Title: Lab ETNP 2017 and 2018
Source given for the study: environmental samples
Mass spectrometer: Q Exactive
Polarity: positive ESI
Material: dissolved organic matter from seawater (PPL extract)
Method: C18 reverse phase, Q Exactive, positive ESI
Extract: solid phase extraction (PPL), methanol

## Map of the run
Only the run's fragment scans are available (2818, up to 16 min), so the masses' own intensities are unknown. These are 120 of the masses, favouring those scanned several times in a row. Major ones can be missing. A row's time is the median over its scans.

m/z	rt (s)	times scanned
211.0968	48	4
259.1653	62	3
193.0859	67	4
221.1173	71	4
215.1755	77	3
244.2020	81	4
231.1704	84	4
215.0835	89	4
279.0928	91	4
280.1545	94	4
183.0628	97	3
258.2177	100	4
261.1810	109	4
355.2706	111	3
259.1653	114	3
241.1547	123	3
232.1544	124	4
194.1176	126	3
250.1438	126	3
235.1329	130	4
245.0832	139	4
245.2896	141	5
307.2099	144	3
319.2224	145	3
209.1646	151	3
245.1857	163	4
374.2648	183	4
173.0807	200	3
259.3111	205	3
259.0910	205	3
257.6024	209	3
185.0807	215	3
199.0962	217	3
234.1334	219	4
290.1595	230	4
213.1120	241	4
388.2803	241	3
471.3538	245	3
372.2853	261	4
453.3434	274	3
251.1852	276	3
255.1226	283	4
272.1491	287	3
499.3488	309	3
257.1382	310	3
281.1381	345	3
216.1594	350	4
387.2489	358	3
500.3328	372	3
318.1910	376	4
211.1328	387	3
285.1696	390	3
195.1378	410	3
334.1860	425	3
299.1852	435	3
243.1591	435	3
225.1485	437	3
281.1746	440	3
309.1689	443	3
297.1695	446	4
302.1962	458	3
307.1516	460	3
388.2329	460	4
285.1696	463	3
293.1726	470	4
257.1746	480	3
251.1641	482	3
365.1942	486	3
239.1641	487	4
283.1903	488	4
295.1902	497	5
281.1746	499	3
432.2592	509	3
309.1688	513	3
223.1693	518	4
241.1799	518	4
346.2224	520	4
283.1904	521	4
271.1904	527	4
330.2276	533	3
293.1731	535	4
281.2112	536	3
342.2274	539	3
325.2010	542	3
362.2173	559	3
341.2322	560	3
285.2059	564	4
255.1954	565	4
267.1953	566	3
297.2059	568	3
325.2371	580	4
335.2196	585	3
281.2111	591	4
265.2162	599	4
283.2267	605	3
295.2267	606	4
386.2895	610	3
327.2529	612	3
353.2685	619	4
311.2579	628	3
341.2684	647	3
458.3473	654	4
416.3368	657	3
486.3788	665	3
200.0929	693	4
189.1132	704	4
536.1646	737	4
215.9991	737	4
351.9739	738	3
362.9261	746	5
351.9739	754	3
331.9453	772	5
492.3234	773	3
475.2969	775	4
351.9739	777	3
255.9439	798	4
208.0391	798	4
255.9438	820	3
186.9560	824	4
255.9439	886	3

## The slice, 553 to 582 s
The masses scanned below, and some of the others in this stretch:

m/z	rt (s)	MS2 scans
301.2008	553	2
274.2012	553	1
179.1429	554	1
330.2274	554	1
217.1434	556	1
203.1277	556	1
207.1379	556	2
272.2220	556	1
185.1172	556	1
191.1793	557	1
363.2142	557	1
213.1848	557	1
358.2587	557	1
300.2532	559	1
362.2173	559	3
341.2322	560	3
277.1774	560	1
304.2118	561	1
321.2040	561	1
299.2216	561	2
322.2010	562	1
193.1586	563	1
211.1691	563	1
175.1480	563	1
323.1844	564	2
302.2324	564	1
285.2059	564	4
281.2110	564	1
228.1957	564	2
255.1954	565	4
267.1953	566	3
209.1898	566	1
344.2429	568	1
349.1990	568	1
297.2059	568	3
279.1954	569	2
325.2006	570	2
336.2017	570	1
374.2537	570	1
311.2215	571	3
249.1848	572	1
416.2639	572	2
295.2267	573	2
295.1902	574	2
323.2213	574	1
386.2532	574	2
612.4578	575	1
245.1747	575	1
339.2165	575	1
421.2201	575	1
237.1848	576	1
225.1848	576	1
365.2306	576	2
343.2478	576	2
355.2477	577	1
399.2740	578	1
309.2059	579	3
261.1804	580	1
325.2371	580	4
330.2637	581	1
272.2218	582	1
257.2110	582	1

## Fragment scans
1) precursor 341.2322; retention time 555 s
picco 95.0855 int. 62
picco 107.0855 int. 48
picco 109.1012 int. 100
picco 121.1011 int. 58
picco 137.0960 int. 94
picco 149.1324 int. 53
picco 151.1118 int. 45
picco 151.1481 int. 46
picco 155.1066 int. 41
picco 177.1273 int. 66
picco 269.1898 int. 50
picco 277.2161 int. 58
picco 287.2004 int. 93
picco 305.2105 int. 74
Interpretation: The ion is C19H33O5+. Estimated probability 0.92.
Fragment ions:
- m/z 95.0855 C7H11+
- m/z 107.0855 C8H11+
- m/z 109.1012 C8H13+
- m/z 149.1324 C11H17+
- m/z 151.1118 C10H15O+
- m/z 151.1481 C11H19+
- m/z 155.1066 C9H15O2+
- m/z 177.1273 C12H17O+
- m/z 269.1898 C19H25O+
- m/z 277.2161 C18H29O2+ loss of CH2O2 + H2O
- m/z 287.2004 C19H27O2+ loss of 3 H2O
- m/z 305.2105 C19H29O3+ loss of 2 H2O

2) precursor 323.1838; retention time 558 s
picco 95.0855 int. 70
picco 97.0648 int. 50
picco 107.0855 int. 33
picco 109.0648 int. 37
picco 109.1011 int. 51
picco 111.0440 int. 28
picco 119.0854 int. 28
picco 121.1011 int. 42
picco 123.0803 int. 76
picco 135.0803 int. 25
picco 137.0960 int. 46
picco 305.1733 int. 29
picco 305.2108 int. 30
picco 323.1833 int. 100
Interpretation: The ion is C18H27O5+. Estimated probability 0.99.
Fragment ions:
- m/z 95.0855 C7H11+
- m/z 97.0648 C6H9O+
- m/z 107.0855 C8H11+
- m/z 109.0648 C7H9O+
- m/z 109.1011 C8H13+
- m/z 111.0440 C6H7O2+
- m/z 119.0854 C9H11+
- m/z 135.0803 C9H11O+
- m/z 323.1833 C18H27O5+ (precursor)

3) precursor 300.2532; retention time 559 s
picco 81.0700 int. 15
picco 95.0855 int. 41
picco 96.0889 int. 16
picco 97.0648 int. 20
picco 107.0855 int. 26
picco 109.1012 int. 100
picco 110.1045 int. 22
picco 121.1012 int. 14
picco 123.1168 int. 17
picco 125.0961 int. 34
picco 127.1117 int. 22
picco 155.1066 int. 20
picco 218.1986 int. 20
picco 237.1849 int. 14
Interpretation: Ion C17H34NO3+, likely [M+NH4]+ of C17H30O3; structure open. Estimated probability 0.79.
Fragment ions:
- m/z 81.0700 C6H9+
- m/z 95.0855 C7H11+
- m/z 97.0648 C6H9O+
- m/z 107.0855 C8H11+
- m/z 109.1012 C8H13+
- m/z 123.1168 C9H15+
- m/z 125.0961 C8H13O+
- m/z 127.1117 C8H15O+
- m/z 155.1066 C9H15O2+
- m/z 237.1849 C15H25O2+

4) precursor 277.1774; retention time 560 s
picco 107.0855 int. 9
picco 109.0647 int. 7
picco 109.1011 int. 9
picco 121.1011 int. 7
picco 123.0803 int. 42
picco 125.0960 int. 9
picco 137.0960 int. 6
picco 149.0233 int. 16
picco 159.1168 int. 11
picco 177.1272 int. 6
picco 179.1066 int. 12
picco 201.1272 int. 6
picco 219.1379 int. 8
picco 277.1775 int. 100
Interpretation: Ion C15H26NaO3+, likely [M+Na]+ of C15H26O3; structure open. A better scan would help confirm this. Estimated probability 0.78.
Fragment ions:
- m/z 107.0855 C8H11+
- m/z 109.0647 C7H9O+
- m/z 109.1011 C8H13+
- m/z 125.0960 C8H13O+
- m/z 159.1168 C12H15+
- m/z 177.1272 C12H17O+
- m/z 179.1066 C11H15O2+
- m/z 277.1775 C15H26NaO3+ (precursor)

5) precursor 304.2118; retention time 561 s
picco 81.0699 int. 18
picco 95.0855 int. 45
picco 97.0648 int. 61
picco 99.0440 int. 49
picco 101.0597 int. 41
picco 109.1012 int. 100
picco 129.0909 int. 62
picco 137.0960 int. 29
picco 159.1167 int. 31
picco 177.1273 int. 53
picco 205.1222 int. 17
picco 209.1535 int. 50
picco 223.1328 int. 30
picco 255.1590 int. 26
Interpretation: The ion is C15H30NO5+. Estimated probability 0.99.
Fragment ions:
- m/z 81.0699 C6H9+
- m/z 95.0855 C7H11+
- m/z 97.0648 C6H9O+
- m/z 99.0440 C5H7O2+
- m/z 101.0597 C5H9O2+
- m/z 109.1012 C8H13+
- m/z 129.0909 C7H13O2+
- m/z 159.1167 C12H15+
- m/z 177.1273 C12H17O+
- m/z 205.1222 C13H17O2+
- m/z 209.1535 C13H21O2+
- m/z 223.1328 C13H19O3+
- m/z 255.1590 C14H23O4+

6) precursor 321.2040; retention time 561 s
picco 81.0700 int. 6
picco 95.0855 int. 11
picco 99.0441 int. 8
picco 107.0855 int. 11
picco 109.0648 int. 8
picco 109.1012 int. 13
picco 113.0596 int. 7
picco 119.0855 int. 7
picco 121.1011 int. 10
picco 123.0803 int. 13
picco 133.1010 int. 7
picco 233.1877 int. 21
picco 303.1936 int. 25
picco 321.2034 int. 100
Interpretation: Ion formula probably C17H30NaO4+. Another ion of the same compound would help confirm this. Estimated probability 0.79.
Fragment ions:
- m/z 81.0700 C6H9+
- m/z 95.0855 C7H11+
- m/z 99.0441 C5H7O2+
- m/z 107.0855 C8H11+
- m/z 109.0648 C7H9O+
- m/z 109.1012 C8H13+
- m/z 113.0596 C6H9O2+
- m/z 119.0855 C9H11+
- m/z 133.1010 C10H13+
- m/z 233.1877 C14H26NaO+ loss of C3H4O3
- m/z 303.1936 C17H28NaO3+ loss of H2O
- m/z 321.2034 C17H30NaO4+ (precursor)

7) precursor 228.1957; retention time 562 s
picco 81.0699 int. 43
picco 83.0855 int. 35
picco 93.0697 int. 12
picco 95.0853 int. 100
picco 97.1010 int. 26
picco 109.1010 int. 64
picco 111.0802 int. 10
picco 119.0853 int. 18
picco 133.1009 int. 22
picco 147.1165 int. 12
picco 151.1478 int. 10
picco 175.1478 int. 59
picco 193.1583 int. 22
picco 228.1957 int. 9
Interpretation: The ion is C13H26NO2+. Estimated probability 1.00. Class: Fatty Acyls.
Fragment ions:
- m/z 81.0699 C6H9+
- m/z 83.0855 C6H11+
- m/z 93.0697 C7H9+
- m/z 95.0853 C7H11+
- m/z 97.1010 C7H13+
- m/z 109.1010 C8H13+
- m/z 111.0802 C7H11O+
- m/z 119.0853 C9H11+
- m/z 133.1009 C10H13+
- m/z 147.1165 C11H15+
- m/z 151.1478 C11H19+ loss of C2H7NO2
- m/z 175.1478 C13H19+ loss of 2 H2O + NH3
- m/z 193.1583 C13H21O+ loss of H2O + NH3
- m/z 228.1957 C13H26NO2+ (precursor)

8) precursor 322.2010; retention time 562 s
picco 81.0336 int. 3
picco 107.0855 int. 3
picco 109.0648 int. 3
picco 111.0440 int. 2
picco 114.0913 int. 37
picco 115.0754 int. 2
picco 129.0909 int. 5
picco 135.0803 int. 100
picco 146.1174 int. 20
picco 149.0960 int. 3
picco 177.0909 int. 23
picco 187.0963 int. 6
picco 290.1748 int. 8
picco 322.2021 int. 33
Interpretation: The ion is C18H28NO4+. Another ion of the same compound would help confirm this. Estimated probability 0.91.
Fragment ions:
- m/z 129.0909 C7H13O2+
- m/z 135.0803 C9H11O+
- m/z 177.0909 C11H13O2+
- m/z 187.0963 C9H15O4+
- m/z 290.1748 C17H24NO3+ loss of CH4O
- m/z 322.2021 C18H28NO4+ (precursor)

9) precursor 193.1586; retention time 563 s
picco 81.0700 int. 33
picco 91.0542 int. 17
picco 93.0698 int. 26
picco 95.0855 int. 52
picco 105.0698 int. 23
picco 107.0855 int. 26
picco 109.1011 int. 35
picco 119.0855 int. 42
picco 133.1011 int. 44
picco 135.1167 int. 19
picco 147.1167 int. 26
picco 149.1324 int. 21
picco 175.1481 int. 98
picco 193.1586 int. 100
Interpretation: The ion is C13H21O+. May be an in-source fragment. Estimated probability 1.00.
Fragment ions:
- m/z 81.0700 C6H9+
- m/z 91.0542 C7H7+
- m/z 93.0698 C7H9+
- m/z 95.0855 C7H11+ loss of C6H10O
- m/z 105.0698 C8H9+ loss of C5H12O
- m/z 107.0855 C8H11+ loss of C5H10O
- m/z 109.1011 C8H13+ loss of C5H8O
- m/z 119.0855 C9H11+ loss of C4H10O
- m/z 133.1011 C10H13+ loss of C3H8O
- m/z 135.1167 C10H15+ loss of C3H6O
- m/z 147.1167 C11H15+ loss of C2H6O
- m/z 149.1324 C11H17+ loss of C2H4O
- m/z 175.1481 C13H19+ loss of H2O
- m/z 193.1586 C13H21O+ (precursor)

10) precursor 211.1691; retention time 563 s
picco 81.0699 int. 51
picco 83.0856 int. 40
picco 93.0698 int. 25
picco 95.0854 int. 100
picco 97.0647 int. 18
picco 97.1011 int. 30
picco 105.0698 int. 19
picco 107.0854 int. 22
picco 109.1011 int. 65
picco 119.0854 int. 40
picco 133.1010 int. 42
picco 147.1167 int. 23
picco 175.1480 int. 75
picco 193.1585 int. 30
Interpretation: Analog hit: 3-hydroxylauric acid | CCCCCCCCCC(O)CC(=O)O | [M+H-H2O]+ | delta +12.0000 | +C. (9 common, 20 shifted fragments) That gives C13H23O2+. Treat the relationship as a lead only.
Fragment ions:
- m/z 81.0699 C6H9+
- m/z 83.0856 C6H11+
- m/z 93.0698 C7H9+
- m/z 95.0854 C7H11+
- m/z 97.0647 C6H9O+
- m/z 97.1011 C7H13+
- m/z 105.0698 C8H9+
- m/z 107.0854 C8H11+
- m/z 109.1011 C8H13+
- m/z 133.1010 C10H13+
- m/z 147.1167 C11H15+
- m/z 175.1480 C13H19+ loss of 2 H2O
- m/z 193.1585 C13H21O+ loss of H2O

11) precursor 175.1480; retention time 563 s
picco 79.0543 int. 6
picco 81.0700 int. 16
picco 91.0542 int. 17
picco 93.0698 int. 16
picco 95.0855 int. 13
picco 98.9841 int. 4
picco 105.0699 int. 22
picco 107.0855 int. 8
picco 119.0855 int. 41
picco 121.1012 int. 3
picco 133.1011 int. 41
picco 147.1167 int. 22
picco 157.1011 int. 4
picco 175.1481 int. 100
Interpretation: The ion is C13H19+. Estimated probability 1.00.
Fragment ions:
- m/z 79.0543 C6H7+ loss of C7H12
- m/z 81.0700 C6H9+ loss of C7H10
- m/z 91.0542 C7H7+ loss of C6H12
- m/z 93.0698 C7H9+ loss of C6H10
- m/z 95.0855 C7H11+ loss of C6H8
- m/z 105.0699 C8H9+ loss of C5H10
- m/z 107.0855 C8H11+ loss of C5H8
- m/z 119.0855 C9H11+ loss of C4H8
- m/z 133.1011 C10H13+ loss of C3H6
- m/z 147.1167 C11H15+ loss of C2H4
- m/z 175.1481 C13H19+ (precursor)
Candidates for C13H20O [M+H-H2O]+, with the chance of each:
- 2,5,5-trimethyl-1,3,6,7-tetrahydronaphthalen-2-ol, CC1(O)CC=C2C(=CCCC2(C)C)C1: 12%
- CC1=CC2=CC(O)CC(C)(C)C2CC1 (in silico): 3%
- other: 85%

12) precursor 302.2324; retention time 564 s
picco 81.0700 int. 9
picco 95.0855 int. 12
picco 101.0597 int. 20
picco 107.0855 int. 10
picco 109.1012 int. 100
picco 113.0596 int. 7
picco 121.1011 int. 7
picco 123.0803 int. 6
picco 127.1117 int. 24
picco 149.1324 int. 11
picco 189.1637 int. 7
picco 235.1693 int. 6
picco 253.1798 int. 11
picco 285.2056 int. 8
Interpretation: The ion is C16H32NO4+. Estimated probability 1.00.
Fragment ions:
- m/z 81.0700 C6H9+
- m/z 95.0855 C7H11+
- m/z 101.0597 C5H9O2+
- m/z 107.0855 C8H11+
- m/z 109.1012 C8H13+
- m/z 113.0596 C6H9O2+
- m/z 127.1117 C8H15O+
- m/z 149.1324 C11H17+
- m/z 189.1637 C14H21+
- m/z 235.1693 C15H23O2+
- m/z 253.1798 C15H25O3+
- m/z 285.2056 C16H29O4+ loss of NH3

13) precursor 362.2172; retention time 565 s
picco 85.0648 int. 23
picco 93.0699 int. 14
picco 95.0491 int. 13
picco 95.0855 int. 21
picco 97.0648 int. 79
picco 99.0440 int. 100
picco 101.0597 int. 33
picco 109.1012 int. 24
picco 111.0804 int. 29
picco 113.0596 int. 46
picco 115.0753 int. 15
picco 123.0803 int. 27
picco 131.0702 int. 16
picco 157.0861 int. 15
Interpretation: Ion C17H32NO7+, likely [M+NH4]+ of C17H28O7; structure open. Estimated probability 0.76.
Fragment ions:
- m/z 85.0648 C5H9O+
- m/z 93.0699 C7H9+
- m/z 95.0491 C6H7O+
- m/z 95.0855 C7H11+
- m/z 97.0648 C6H9O+
- m/z 99.0440 C5H7O2+
- m/z 101.0597 C5H9O2+
- m/z 109.1012 C8H13+
- m/z 111.0804 C7H11O+
- m/z 113.0596 C6H9O2+
- m/z 115.0753 C6H11O2+
- m/z 131.0702 C6H11O3+
- m/z 157.0861 C8H13O3+

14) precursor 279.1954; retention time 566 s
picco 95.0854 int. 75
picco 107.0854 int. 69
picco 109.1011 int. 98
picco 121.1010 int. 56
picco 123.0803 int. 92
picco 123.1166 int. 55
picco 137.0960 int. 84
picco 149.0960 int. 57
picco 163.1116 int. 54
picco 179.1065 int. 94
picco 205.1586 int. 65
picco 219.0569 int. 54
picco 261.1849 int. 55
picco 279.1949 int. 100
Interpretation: The ion is C17H27O3+. Estimated probability 1.00.
Fragment ions:
- m/z 95.0854 C7H11+
- m/z 107.0854 C8H11+
- m/z 109.1011 C8H13+
- m/z 123.1166 C9H15+
- m/z 149.0960 C10H13O+
- m/z 163.1116 C11H15O+
- m/z 179.1065 C11H15O2+
- m/z 205.1586 C14H21O+ loss of C3H6O2
- m/z 261.1849 C17H25O2+ loss of H2O
- m/z 279.1949 C17H27O3+ (precursor)

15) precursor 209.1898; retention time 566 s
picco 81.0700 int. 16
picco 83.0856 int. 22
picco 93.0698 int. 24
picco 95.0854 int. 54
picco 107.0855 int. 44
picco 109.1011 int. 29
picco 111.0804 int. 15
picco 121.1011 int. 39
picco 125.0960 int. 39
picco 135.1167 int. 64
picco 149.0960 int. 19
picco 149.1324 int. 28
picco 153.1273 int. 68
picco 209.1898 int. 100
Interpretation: The ion is C14H25O+. Estimated probability 1.00.
Fragment ions:
- m/z 81.0700 C6H9+
- m/z 83.0856 C6H11+
- m/z 93.0698 C7H9+
- m/z 95.0854 C7H11+
- m/z 107.0855 C8H11+
- m/z 109.1011 C8H13+
- m/z 111.0804 C7H11O+ loss of C7H14
- m/z 125.0960 C8H13O+ loss of C6H12
- m/z 135.1167 C10H15+ loss of C4H10O
- m/z 149.1324 C11H17+ loss of C3H8O
- m/z 153.1273 C10H17O+ loss of C4H8
- m/z 209.1898 C14H25O+ (precursor)

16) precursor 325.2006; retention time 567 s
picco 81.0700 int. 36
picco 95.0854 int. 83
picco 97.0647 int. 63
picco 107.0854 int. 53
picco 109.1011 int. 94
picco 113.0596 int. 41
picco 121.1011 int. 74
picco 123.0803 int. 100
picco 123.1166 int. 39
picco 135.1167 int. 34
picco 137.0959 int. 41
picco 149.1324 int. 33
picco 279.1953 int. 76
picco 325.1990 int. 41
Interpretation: Ion formula probably C18H29O5+. Estimated probability 0.76.
Fragment ions:
- m/z 81.0700 C6H9+
- m/z 95.0854 C7H11+
- m/z 97.0647 C6H9O+
- m/z 107.0854 C8H11+
- m/z 109.1011 C8H13+
- m/z 113.0596 C6H9O2+
- m/z 123.1166 C9H15+
- m/z 135.1167 C10H15+
- m/z 149.1324 C11H17+
- m/z 279.1953 C17H27O3+ loss of CH2O2
- m/z 325.1990 C18H29O5+ (precursor)

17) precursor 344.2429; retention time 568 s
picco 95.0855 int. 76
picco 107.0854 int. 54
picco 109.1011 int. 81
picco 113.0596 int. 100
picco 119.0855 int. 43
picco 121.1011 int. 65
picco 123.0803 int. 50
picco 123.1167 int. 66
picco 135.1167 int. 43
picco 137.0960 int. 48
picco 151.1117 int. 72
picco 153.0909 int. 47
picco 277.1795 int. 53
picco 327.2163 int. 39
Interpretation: The ion is C18H34NO5+. Estimated probability 1.00.
Fragment ions:
- m/z 95.0855 C7H11+
- m/z 107.0854 C8H11+
- m/z 109.1011 C8H13+
- m/z 113.0596 C6H9O2+
- m/z 119.0855 C9H11+
- m/z 123.1167 C9H15+
- m/z 135.1167 C10H15+
- m/z 151.1117 C10H15O+
- m/z 153.0909 C9H13O2+
- m/z 277.1795 C17H25O3+
- m/z 327.2163 C18H31O5+ loss of NH3

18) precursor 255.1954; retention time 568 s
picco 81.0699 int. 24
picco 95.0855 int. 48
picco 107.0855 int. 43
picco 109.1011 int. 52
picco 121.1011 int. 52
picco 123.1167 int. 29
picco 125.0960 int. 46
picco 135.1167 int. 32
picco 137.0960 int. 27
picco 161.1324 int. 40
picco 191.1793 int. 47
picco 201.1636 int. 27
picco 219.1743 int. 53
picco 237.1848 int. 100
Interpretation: Elutes with scan 4, and the two masses fit one molecule, C15H26O3, as [M+Na]+ there and [M+H]+ here. The ion is then C15H27O3+.
Fragment ions:
- m/z 81.0699 C6H9+
- m/z 95.0855 C7H11+
- m/z 107.0855 C8H11+
- m/z 109.1011 C8H13+
- m/z 123.1167 C9H15+
- m/z 125.0960 C8H13O+
- m/z 135.1167 C10H15+
- m/z 161.1324 C12H17+
- m/z 191.1793 C14H23+ loss of CH2O2 + H2O
- m/z 201.1636 C15H21+ loss of 3 H2O
- m/z 219.1743 C15H23O+ loss of 2 H2O
- m/z 237.1848 C15H25O2+ loss of H2O

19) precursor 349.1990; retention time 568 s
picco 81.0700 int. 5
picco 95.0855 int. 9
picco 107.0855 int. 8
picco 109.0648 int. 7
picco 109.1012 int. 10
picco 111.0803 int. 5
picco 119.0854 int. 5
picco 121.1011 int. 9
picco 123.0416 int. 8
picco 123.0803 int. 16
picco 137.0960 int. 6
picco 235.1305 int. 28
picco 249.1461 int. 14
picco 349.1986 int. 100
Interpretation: The ion is C18H30NaO5+. Another ion of the same compound would help confirm this. Estimated probability 0.95.
Fragment ions:
- m/z 81.0700 C6H9+
- m/z 95.0855 C7H11+
- m/z 107.0855 C8H11+
- m/z 109.0648 C7H9O+
- m/z 109.1012 C8H13+
- m/z 111.0803 C7H11O+
- m/z 119.0854 C9H11+
- m/z 123.0416 C5H8NaO2+
- m/z 235.1305 C12H20NaO3+
- m/z 249.1461 C13H22NaO3+
- m/z 349.1986 C18H30NaO5+ (precursor)

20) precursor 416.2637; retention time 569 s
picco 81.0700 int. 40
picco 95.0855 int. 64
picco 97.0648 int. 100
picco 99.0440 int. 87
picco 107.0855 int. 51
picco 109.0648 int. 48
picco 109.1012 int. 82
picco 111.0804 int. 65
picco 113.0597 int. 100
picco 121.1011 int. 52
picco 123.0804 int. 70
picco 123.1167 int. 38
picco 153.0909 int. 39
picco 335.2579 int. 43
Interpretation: Ion C21H38NO7+, likely [M+NH4]+ of C21H34O7; structure open. Estimated probability 0.81.
Fragment ions:
- m/z 81.0700 C6H9+
- m/z 95.0855 C7H11+
- m/z 97.0648 C6H9O+
- m/z 99.0440 C5H7O2+
- m/z 107.0855 C8H11+
- m/z 109.0648 C7H9O+
- m/z 109.1012 C8H13+
- m/z 111.0804 C7H11O+
- m/z 113.0597 C6H9O2+
- m/z 123.1167 C9H15+
- m/z 153.0909 C9H13O2+

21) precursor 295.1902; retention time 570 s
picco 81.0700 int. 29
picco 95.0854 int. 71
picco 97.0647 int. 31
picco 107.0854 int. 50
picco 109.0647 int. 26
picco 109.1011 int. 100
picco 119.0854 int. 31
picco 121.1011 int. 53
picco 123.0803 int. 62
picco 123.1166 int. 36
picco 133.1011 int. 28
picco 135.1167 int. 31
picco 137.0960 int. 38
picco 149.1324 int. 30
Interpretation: The ion is C17H27O4+. Estimated probability 0.99.
Fragment ions:
- m/z 81.0700 C6H9+
- m/z 95.0854 C7H11+
- m/z 97.0647 C6H9O+
- m/z 107.0854 C8H11+
- m/z 109.0647 C7H9O+
- m/z 109.1011 C8H13+
- m/z 119.0854 C9H11+
- m/z 123.1166 C9H15+
- m/z 133.1011 C10H13+
- m/z 135.1167 C10H15+
- m/z 149.1324 C11H17+

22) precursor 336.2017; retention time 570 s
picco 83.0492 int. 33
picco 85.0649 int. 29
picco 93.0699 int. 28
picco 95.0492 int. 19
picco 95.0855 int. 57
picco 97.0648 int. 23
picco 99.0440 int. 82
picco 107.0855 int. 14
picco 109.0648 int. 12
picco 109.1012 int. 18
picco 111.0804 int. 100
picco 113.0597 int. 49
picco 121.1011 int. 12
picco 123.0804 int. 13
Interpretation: The ion is C15H30NO7+. Estimated probability 0.97.
Fragment ions:
- m/z 83.0492 C5H7O+
- m/z 85.0649 C5H9O+
- m/z 93.0699 C7H9+
- m/z 95.0492 C6H7O+
- m/z 95.0855 C7H11+
- m/z 97.0648 C6H9O+
- m/z 99.0440 C5H7O2+
- m/z 107.0855 C8H11+
- m/z 109.0648 C7H9O+
- m/z 109.1012 C8H13+
- m/z 111.0804 C7H11O+
- m/z 113.0597 C6H9O2+

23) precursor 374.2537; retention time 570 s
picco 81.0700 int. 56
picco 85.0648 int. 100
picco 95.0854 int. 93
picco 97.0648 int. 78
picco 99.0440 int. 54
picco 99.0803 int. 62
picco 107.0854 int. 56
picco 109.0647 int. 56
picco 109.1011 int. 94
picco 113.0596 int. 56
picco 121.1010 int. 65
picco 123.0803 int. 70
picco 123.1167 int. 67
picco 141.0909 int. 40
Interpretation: Ion C19H36NO6+, likely [M+NH4]+ of C19H32O6; structure open. Estimated probability 0.99.
Fragment ions:
- m/z 81.0700 C6H9+
- m/z 85.0648 C5H9O+
- m/z 95.0854 C7H11+
- m/z 97.0648 C6H9O+
- m/z 99.0440 C5H7O2+
- m/z 99.0803 C6H11O+
- m/z 107.0854 C8H11+
- m/z 109.0647 C7H9O+
- m/z 109.1011 C8H13+
- m/z 113.0596 C6H9O2+
- m/z 123.1167 C9H15+
- m/z 141.0909 C8H13O2+

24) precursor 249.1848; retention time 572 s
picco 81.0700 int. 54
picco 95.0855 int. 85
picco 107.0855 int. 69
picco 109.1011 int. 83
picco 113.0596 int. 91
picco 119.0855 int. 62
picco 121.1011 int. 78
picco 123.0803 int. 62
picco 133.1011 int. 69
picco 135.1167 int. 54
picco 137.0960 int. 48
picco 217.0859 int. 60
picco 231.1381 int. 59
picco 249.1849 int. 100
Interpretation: The ion is C16H25O2+. Estimated probability 1.00.
Fragment ions:
- m/z 81.0700 C6H9+
- m/z 95.0855 C7H11+
- m/z 107.0855 C8H11+
- m/z 109.1011 C8H13+
- m/z 113.0596 C6H9O2+
- m/z 119.0855 C9H11+
- m/z 133.1011 C10H13+
- m/z 135.1167 C10H15+
- m/z 249.1849 C16H25O2+ (precursor)

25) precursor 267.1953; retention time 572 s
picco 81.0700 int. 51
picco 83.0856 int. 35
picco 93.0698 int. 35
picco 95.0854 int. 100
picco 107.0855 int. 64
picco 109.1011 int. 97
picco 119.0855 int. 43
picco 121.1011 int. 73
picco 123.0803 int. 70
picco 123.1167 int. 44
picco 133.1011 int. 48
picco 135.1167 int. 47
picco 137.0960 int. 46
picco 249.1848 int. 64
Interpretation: The ion is C16H27O3+. Estimated probability 0.97.
Fragment ions:
- m/z 81.0700 C6H9+
- m/z 83.0856 C6H11+
- m/z 93.0698 C7H9+
- m/z 95.0854 C7H11+
- m/z 107.0855 C8H11+
- m/z 109.1011 C8H13+
- m/z 119.0855 C9H11+
- m/z 123.1167 C9H15+
- m/z 133.1011 C10H13+
- m/z 135.1167 C10H15+
- m/z 249.1848 C16H25O2+ loss of H2O

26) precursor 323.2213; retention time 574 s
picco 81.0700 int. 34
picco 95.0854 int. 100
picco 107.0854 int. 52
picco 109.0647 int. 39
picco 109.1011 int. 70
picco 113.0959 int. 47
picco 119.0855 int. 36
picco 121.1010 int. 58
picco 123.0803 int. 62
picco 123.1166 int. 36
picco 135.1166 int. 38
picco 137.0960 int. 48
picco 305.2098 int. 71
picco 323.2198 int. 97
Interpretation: The ion is C19H31O4+. Estimated probability 0.99.
Fragment ions:
- m/z 81.0700 C6H9+
- m/z 95.0854 C7H11+
- m/z 107.0854 C8H11+
- m/z 109.0647 C7H9O+
- m/z 109.1011 C8H13+
- m/z 113.0959 C7H13O+
- m/z 119.0855 C9H11+
- m/z 123.1166 C9H15+
- m/z 135.1166 C10H15+
- m/z 323.2198 C19H31O4+ (precursor)

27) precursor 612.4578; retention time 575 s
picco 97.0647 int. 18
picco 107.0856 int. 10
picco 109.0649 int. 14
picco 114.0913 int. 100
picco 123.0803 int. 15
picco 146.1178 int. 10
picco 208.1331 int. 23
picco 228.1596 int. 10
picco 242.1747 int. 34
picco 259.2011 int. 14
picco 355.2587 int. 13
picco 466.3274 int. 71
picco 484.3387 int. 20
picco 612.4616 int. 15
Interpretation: The ion is C33H62N3O7+. Estimated probability 0.97.
Fragment ions:
- m/z 97.0647 C6H9O+
- m/z 107.0856 C8H11+
- m/z 109.0649 C7H9O+
- m/z 114.0913 C6H12NO+
- m/z 146.1178 C7H16NO2+
- m/z 208.1331 C12H18NO2+
- m/z 228.1596 C12H22NO3+
- m/z 242.1747 C13H24NO3+
- m/z 259.2011 C13H27N2O3+
- m/z 355.2587 C19H35N2O4+
- m/z 466.3274 C25H44N3O5+
- m/z 484.3387 C25H46N3O6+
- m/z 612.4616 C33H62N3O7+ (precursor)

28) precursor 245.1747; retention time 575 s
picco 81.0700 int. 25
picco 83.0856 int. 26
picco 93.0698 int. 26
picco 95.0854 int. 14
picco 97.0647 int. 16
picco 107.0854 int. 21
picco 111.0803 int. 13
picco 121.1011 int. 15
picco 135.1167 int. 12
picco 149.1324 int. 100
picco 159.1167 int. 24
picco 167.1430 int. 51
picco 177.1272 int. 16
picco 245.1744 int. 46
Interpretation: Ion C13H25O4+, likely [M+H]+ of C13H24O4; structure open. Estimated probability 0.98.
Fragment ions:
- m/z 81.0700 C6H9+
- m/z 83.0856 C6H11+
- m/z 93.0698 C7H9+
- m/z 95.0854 C7H11+
- m/z 97.0647 C6H9O+
- m/z 107.0854 C8H11+
- m/z 111.0803 C7H11O+
- m/z 135.1167 C10H15+
- m/z 149.1324 C11H17+
- m/z 159.1167 C12H15+
- m/z 167.1430 C11H19O+ loss of C2H6O3
- m/z 177.1272 C12H17O+
- m/z 245.1744 C13H25O4+ (precursor)
Candidates for C13H24O4 [M+H]+, with the chance of each:
- 12-methoxy-12-oxododecanoic acid, COC(=O)CCCCCCCCCCC(=O)O: 10%
- Brassylic acid, O=C(O)CCCCCCCCCCCC(=O)O: 3%
- other: 87%

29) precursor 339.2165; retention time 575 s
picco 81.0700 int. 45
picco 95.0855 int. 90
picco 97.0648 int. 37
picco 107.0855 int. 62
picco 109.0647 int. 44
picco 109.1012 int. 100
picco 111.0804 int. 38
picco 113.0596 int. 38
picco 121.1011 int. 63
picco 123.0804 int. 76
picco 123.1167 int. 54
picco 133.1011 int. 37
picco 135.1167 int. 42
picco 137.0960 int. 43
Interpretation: The ion is C19H31O5+. Estimated probability 0.99.
Fragment ions:
- m/z 81.0700 C6H9+
- m/z 95.0855 C7H11+
- m/z 97.0648 C6H9O+
- m/z 107.0855 C8H11+
- m/z 109.0647 C7H9O+
- m/z 109.1012 C8H13+
- m/z 111.0804 C7H11O+
- m/z 113.0596 C6H9O2+
- m/z 123.1167 C9H15+
- m/z 133.1011 C10H13+
- m/z 135.1167 C10H15+

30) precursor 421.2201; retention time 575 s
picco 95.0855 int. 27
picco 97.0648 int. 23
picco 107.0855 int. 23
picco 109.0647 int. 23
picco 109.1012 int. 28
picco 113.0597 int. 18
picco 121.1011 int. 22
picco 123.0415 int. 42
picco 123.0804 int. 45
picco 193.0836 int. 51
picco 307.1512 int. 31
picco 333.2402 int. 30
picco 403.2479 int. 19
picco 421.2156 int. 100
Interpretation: Appears at about the same time as scan 20, and together they fit one molecule, C21H34O7, as [M+NH4]+ there and [M+Na]+ here. Going by this scan only: By mass alone: 113.0597 C6H9O2+, 109.1012 C8H13+, 109.0647 C7H9O+, 107.0855 C8H11+, 97.0648 C6H9O+, 95.0855 C7H11+. No formula scored well. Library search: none. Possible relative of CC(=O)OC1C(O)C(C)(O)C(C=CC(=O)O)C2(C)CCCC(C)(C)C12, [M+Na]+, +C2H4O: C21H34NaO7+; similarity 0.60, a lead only.

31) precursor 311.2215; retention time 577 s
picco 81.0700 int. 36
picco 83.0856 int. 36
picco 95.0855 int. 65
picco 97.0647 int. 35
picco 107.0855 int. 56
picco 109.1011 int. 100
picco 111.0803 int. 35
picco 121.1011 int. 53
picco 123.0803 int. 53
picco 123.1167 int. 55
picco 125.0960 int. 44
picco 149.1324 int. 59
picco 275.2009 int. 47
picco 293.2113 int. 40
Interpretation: The ion is C18H31O4+. Estimated probability 1.00.
Fragment ions:
- m/z 81.0700 C6H9+
- m/z 83.0856 C6H11+
- m/z 95.0855 C7H11+
- m/z 97.0647 C6H9O+
- m/z 107.0855 C8H11+
- m/z 109.1011 C8H13+
- m/z 111.0803 C7H11O+
- m/z 123.1167 C9H15+
- m/z 125.0960 C8H13O+
- m/z 149.1324 C11H17+
- m/z 275.2009 C18H27O2+ loss of 2 H2O
- m/z 293.2113 C18H29O3+ loss of H2O

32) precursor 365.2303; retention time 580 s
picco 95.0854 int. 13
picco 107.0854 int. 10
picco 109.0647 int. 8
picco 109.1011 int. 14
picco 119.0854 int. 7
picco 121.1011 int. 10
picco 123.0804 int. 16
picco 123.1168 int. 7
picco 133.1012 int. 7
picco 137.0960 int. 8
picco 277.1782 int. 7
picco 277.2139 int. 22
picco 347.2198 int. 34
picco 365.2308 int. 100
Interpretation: Ion formula probably C19H34NaO5+. Estimated probability 0.54.
Fragment ions:
- m/z 95.0854 C7H11+
- m/z 107.0854 C8H11+
- m/z 109.0647 C7H9O+
- m/z 109.1011 C8H13+
- m/z 119.0854 C9H11+
- m/z 123.1168 C9H15+
- m/z 133.1012 C10H13+
- m/z 277.1782 C15H26NaO3+ loss of C4H8O2
- m/z 277.2139 C16H30NaO2+ loss of C3H4O3
- m/z 347.2198 C19H32NaO4+ loss of H2O
- m/z 365.2308 C19H34NaO5+ (precursor)
Candidates for C19H34O5 [M+Na]+, with the chance of each:
- CCC1OC(=O)CC(O)C(C)C(O)C(C)CCC(=O)C(C)CC1C: 13%
- CC1CCCC(O)CCCOC(=O)CC(O)C(C)(C)C(=O)C(C)C1: 8%
- CC1CCCOC(=O)CC(O)C(C)C(=O)C(C)C(O)C(C)CCC1: 3%
- other: 76%

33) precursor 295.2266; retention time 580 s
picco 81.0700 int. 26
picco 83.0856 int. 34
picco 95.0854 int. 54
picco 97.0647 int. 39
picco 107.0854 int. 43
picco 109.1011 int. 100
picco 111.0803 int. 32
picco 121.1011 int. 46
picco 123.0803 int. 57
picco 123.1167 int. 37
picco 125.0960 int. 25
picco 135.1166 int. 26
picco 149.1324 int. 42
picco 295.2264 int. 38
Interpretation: The ion is C18H31O3+. Estimated probability 1.00.
Fragment ions:
- m/z 81.0700 C6H9+
- m/z 83.0856 C6H11+
- m/z 95.0854 C7H11+
- m/z 97.0647 C6H9O+
- m/z 107.0854 C8H11+
- m/z 109.1011 C8H13+
- m/z 111.0803 C7H11O+
- m/z 123.1167 C9H15+
- m/z 125.0960 C8H13O+
- m/z 135.1166 C10H15+
- m/z 149.1324 C11H17+
- m/z 295.2264 C18H31O3+ (precursor)

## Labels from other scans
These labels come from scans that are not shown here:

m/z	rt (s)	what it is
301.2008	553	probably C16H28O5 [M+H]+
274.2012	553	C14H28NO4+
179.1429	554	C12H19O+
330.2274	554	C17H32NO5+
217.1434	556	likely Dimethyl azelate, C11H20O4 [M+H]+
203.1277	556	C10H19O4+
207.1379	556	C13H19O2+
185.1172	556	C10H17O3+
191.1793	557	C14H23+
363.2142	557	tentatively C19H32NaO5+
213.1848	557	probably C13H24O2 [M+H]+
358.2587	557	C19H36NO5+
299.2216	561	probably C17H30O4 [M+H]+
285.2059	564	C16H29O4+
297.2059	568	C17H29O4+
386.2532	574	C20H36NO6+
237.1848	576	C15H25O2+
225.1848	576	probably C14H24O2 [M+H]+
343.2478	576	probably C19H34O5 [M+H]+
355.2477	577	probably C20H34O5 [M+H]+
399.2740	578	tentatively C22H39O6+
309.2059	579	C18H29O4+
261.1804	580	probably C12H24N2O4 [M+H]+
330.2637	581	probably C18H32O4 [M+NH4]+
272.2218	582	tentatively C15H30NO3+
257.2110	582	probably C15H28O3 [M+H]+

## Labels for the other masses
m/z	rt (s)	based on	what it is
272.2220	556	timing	probably [M+NH4]+ of the molecule that gives 277.1774 (C15H26O3)
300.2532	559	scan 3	probably C17H30O3 [M+NH4]+
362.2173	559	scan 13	probably C17H28O7 [M+NH4]+
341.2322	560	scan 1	C19H33O5+
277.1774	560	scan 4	probably C15H26O3 [M+Na]+
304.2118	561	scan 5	C15H30NO5+
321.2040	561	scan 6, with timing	probably [M+Na]+ of the molecule that gives 299.2216 (C17H30O4)
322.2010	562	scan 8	probably C18H28NO4+
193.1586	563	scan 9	C13H21O+
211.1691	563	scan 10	C13H23O2+
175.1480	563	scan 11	C13H19+
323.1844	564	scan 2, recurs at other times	C18H27O5+ (perhaps background, or a peak's tail)
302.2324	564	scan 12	C16H32NO4+
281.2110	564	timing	probably [M+H-H2O]+ of the molecule that gives 299.2216 (C17H30O4)
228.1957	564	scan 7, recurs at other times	C13H26NO2+ (perhaps background, or a peak's tail)
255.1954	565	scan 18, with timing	probably [M+H]+ of the molecule that gives 277.1774 (C15H26O3)
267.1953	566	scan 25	C16H27O3+
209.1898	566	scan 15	C14H25O+
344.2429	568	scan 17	C18H34NO5+
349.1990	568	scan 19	probably C18H30NaO5+
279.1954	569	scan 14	C17H27O3+
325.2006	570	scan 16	tentatively C18H29O5+
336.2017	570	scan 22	C15H30NO7+
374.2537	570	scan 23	probably C19H32O6 [M+NH4]+
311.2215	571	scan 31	C18H31O4+
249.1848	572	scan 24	C16H25O2+
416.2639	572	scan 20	probably C21H34O7 [M+NH4]+
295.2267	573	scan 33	C18H31O3+
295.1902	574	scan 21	C17H27O4+
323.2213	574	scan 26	C19H31O4+
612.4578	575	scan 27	C33H62N3O7+
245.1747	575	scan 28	probably C13H24O4 [M+H]+
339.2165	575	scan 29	C19H31O5+
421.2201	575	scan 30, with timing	probably [M+Na]+ of the molecule that gives 416.2639 (C21H34O7)
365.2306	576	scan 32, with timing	probably [M+Na]+ of the molecule that gives 343.2478 (C19H34O5)
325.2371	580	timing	probably [M+H-H2O]+ of the molecule that gives 343.2478 (C19H34O5)

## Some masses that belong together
- At 560 s, 3 masses probably come from one molecule, C15H26O3: 277.1774 [M+Na]+, 255.1954 [M+H]+ and 272.2220 [M+NH4]+.
- At 561 s, 3 masses probably come from one molecule, C17H30O4: 299.2216 [M+H]+, 321.2040 [M+Na]+ and 281.2110 [M+H-H2O]+.
- At 572 s, 2 masses probably come from one molecule, C21H34O7: 416.2639 [M+NH4]+ and 421.2201 [M+Na]+.
- At 576 s, 3 masses probably come from one molecule, C19H34O5: 343.2478 [M+H]+, 365.2306 [M+Na]+ and 325.2371 [M+H-H2O]+.